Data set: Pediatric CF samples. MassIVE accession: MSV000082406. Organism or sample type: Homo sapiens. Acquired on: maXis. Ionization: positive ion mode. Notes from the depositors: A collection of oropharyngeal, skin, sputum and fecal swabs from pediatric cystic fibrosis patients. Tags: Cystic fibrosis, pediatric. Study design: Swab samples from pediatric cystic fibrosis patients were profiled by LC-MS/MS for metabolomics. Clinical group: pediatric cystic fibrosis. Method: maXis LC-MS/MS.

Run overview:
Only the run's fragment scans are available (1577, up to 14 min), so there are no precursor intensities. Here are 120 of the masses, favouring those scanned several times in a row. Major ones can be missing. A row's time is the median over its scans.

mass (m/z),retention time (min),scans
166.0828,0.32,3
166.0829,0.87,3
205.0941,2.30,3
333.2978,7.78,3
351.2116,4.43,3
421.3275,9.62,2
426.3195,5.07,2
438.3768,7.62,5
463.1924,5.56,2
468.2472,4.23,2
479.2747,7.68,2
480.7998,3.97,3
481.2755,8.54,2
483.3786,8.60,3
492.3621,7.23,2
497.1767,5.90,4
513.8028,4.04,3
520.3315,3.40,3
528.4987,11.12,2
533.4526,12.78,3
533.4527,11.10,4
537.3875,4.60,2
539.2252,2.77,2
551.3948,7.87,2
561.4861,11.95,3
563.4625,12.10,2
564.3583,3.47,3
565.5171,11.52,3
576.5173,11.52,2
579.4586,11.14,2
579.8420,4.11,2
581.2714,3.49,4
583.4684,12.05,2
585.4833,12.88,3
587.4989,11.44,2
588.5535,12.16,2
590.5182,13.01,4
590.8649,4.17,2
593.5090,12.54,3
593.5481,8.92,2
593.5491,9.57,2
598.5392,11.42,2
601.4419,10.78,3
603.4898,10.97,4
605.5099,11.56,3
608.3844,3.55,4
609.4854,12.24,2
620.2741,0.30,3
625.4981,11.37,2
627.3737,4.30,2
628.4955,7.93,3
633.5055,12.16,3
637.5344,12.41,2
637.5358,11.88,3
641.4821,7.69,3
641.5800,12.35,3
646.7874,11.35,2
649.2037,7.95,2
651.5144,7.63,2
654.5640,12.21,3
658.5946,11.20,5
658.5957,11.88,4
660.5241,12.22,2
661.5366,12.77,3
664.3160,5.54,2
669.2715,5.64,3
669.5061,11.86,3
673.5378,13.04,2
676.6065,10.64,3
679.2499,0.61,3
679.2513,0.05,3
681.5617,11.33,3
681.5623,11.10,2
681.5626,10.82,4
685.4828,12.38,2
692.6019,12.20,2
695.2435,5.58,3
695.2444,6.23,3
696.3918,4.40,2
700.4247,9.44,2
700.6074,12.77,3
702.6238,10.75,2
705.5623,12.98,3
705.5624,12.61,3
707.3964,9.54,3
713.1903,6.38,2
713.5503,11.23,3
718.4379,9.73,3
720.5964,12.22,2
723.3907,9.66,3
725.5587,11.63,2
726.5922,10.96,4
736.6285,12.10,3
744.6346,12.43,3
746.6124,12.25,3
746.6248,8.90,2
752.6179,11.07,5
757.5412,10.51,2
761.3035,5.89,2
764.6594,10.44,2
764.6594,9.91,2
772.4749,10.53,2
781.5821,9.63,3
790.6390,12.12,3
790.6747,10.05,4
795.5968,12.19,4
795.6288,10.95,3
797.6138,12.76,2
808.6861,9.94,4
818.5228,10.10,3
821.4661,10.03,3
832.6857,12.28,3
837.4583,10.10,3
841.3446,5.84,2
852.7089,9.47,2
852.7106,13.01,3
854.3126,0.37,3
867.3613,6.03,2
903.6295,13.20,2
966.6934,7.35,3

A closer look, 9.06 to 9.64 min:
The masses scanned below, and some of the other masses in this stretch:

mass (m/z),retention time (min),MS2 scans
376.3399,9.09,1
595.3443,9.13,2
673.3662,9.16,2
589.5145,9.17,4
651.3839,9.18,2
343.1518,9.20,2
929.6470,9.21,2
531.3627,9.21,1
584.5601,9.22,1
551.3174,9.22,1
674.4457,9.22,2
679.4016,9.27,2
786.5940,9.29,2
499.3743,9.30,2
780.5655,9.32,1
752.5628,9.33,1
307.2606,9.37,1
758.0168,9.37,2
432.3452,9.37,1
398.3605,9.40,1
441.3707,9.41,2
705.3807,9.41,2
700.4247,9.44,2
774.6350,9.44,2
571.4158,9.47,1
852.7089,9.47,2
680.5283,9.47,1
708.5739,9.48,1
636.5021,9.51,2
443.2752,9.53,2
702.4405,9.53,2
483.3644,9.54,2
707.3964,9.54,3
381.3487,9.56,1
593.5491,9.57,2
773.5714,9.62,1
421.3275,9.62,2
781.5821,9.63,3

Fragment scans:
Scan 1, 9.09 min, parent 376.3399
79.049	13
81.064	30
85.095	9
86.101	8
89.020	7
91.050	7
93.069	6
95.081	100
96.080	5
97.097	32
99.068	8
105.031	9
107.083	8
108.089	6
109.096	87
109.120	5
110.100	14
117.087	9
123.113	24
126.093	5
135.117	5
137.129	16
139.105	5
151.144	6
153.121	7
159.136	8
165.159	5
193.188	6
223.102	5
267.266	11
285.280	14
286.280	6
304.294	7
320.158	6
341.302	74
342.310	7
Best ion formula, uncertain: C21H46NO4+. Much of the strong signal is not assigned to this ion.

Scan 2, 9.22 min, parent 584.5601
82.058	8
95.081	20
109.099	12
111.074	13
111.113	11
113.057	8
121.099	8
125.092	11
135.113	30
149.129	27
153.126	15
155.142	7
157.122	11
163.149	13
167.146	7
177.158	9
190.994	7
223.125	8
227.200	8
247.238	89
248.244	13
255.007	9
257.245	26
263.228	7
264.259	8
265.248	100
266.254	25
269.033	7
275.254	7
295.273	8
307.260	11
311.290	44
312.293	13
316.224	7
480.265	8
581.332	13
Ion C36H74NO4+, likely [M+NH4]+ of C36H70O4; structure open. Much of the strong signal is not assigned to this ion.

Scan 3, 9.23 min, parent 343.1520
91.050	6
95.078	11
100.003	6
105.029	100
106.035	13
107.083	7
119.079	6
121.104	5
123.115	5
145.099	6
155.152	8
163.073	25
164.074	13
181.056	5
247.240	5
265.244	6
Ion formula C20H23O5+; adduct and structure open. Much of the strong signal is not assigned to this ion.

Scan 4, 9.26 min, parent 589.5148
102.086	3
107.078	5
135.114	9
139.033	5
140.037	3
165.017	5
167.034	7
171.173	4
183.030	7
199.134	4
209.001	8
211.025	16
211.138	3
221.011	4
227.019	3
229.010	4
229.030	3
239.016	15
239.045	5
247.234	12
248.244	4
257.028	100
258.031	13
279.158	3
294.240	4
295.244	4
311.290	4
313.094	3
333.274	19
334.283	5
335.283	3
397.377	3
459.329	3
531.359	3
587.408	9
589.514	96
Ion formula C36H70NaO4+; adduct and structure open. Another ion of the same compound would help confirm this. Much of the strong signal is not assigned to this ion.

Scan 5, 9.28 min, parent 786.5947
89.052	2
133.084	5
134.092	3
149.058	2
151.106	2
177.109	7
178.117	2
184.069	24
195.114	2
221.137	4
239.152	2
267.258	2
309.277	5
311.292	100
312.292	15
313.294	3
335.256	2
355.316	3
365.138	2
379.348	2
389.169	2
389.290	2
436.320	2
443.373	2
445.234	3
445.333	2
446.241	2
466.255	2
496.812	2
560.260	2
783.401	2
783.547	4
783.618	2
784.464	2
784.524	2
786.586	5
Ion formula C44H85NO8P+; adduct and structure open. This scan alone may not settle the call.

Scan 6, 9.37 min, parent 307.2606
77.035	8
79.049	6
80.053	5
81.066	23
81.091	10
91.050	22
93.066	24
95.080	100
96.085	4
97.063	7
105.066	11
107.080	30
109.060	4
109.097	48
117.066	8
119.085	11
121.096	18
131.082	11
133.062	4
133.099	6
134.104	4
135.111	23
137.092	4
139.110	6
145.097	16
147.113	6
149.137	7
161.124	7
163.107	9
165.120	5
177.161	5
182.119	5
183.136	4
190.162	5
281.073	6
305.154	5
Small ions: 147.113 C6H15N2O2+, 119.085 C9H11+. Formula: undetermined. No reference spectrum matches.

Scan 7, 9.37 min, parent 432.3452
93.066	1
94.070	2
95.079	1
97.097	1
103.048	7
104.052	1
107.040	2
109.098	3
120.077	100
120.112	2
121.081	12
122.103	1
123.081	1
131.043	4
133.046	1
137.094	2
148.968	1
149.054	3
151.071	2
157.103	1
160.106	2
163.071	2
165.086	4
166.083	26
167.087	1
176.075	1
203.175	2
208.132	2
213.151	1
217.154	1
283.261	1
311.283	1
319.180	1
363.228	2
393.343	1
Formula: undetermined. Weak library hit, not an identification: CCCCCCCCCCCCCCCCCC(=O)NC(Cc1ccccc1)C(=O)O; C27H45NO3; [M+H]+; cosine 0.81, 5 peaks.

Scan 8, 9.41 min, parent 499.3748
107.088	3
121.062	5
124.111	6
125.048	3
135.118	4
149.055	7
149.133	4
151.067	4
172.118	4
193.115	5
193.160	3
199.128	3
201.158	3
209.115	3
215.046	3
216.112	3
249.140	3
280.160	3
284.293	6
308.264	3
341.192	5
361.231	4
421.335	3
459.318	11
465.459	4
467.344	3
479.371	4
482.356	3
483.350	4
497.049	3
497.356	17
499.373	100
Best ion formula, uncertain: C30H52NaO4+.

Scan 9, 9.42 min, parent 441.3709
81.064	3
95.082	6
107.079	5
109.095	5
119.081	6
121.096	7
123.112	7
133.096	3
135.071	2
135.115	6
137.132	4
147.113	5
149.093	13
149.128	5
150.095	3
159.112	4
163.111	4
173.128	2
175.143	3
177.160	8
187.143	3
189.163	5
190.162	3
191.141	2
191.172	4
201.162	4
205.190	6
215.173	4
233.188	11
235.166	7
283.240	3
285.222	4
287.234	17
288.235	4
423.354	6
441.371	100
Ion formula C30H49O2+; adduct and structure open. This scan alone may not settle the call.

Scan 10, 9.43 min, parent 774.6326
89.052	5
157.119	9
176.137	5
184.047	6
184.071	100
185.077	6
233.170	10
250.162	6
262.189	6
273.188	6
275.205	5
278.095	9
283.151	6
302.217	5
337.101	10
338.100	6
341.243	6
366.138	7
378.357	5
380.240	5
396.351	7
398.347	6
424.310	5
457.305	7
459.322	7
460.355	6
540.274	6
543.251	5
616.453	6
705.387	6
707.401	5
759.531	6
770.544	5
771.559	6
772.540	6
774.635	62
Best ion formula, uncertain: C44H89NO7P+.

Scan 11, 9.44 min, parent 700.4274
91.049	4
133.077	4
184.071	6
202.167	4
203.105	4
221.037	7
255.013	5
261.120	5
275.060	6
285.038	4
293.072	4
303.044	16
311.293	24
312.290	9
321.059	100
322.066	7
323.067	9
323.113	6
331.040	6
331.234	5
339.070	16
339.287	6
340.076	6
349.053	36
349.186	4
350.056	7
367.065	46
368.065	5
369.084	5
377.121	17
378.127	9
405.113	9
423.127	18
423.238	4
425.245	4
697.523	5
Ion C36H62NO12+, likely [M+NH4]+ of C36H58O12; structure open.
Annotated peaks: m/z 255.013 C10H7O8+; m/z 275.060 C7H15O11+; m/z 285.038 C15H9O6+; m/z 311.293 C20H39O2+; m/z 312.290 C19H38NO2+; m/z 321.059 C15H13O8+; m/z 323.113 C16H19O7+; m/z 339.070 C15H15O9+; m/z 339.287 C21H39O3+; m/z 349.053 C16H13O9+; m/z 349.186 C16H29O8+; m/z 367.065 C16H15O10+; m/z 377.121 C19H21O8+; m/z 423.238 C23H35O7+

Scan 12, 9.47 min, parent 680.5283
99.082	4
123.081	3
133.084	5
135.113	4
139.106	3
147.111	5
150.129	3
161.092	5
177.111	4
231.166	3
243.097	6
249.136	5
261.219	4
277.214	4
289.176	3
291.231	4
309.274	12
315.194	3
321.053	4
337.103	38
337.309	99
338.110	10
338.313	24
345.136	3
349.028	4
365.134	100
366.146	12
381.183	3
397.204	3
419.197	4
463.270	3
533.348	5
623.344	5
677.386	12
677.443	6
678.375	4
Best ion formula, uncertain: C36H74NO10+. Another ion of the same compound would help confirm this.

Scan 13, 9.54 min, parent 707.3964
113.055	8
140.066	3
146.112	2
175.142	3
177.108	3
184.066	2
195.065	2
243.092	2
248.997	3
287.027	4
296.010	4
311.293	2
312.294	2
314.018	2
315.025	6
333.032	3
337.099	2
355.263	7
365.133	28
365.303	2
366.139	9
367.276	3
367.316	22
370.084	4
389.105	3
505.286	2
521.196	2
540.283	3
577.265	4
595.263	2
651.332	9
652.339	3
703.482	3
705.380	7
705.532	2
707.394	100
Losses from the precursor: C4H8 to 651.332. Formula: undetermined. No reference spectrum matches.

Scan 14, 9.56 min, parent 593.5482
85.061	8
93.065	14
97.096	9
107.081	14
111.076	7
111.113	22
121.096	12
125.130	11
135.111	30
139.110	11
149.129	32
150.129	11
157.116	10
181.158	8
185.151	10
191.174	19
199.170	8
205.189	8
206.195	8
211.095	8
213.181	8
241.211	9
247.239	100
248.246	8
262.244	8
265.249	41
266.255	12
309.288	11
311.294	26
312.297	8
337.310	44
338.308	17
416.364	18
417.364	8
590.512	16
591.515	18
Best ion formula, uncertain: C38H73O4+. Much of the strong signal is not assigned to this ion.

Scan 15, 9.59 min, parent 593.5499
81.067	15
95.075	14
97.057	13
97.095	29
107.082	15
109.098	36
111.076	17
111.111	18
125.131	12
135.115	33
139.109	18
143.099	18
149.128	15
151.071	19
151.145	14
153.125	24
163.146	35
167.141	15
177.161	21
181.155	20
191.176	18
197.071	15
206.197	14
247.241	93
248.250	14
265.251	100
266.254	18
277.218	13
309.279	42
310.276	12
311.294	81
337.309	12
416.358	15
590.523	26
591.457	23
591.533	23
Ion formula C38H73O4+; adduct and structure open. Much of the strong signal is not assigned to this ion.

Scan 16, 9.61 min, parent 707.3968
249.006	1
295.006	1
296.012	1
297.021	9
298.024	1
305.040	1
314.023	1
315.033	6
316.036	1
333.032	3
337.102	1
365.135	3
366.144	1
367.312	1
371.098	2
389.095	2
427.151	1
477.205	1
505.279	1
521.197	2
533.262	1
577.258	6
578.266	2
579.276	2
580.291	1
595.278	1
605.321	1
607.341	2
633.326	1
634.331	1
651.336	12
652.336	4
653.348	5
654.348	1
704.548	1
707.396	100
Losses from the precursor: C4H8 to 651.336. Ranked ion formulas (unconfirmed): C36H60NaO12+ 0.09. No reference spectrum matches.

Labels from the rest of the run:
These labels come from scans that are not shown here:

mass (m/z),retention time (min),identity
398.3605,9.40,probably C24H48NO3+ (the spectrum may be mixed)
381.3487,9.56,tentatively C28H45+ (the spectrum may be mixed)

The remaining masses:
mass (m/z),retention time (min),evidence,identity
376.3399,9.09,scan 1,tentatively C21H46NO4+ (the spectrum may be mixed)
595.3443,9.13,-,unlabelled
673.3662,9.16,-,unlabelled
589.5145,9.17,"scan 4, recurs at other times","probably C36H70NaO4+ (the spectrum may be mixed) (perhaps background, or a peak's tail)"
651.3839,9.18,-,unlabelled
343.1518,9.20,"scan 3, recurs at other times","probably C20H23O5+ (the spectrum may be mixed) (perhaps background, or a peak's tail)"
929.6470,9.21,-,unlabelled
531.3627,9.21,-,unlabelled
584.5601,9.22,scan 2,probably C36H70O4 [M+NH4]+ (the spectrum may be mixed)
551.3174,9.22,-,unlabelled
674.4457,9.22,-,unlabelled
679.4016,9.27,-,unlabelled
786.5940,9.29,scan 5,probably C44H85NO8P+
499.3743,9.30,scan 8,tentatively C30H52NaO4+
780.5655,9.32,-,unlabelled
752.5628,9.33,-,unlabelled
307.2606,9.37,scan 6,unlabelled
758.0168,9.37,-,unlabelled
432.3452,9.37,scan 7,unlabelled
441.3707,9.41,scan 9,probably C30H49O2+
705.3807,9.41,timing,probably [M+Na]+ of the molecule that gives 700.4247 (C36H58O12)
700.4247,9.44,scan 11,probably C36H58O12 [M+NH4]+
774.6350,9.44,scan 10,tentatively C44H89NO7P+
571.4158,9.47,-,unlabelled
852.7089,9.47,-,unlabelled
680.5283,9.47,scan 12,tentatively C36H74NO10+
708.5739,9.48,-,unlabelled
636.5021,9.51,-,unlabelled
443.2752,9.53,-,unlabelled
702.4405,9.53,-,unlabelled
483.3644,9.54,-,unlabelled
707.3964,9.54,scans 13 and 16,unlabelled
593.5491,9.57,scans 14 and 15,tentatively C38H73O4+ (the spectrum may be mixed)
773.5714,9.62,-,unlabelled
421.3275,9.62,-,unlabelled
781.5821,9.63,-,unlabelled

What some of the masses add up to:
- At 9.44 min, 2 masses probably come from one molecule, C36H58O12: 700.4247 [M+NH4]+ and 705.3807 [M+Na]+.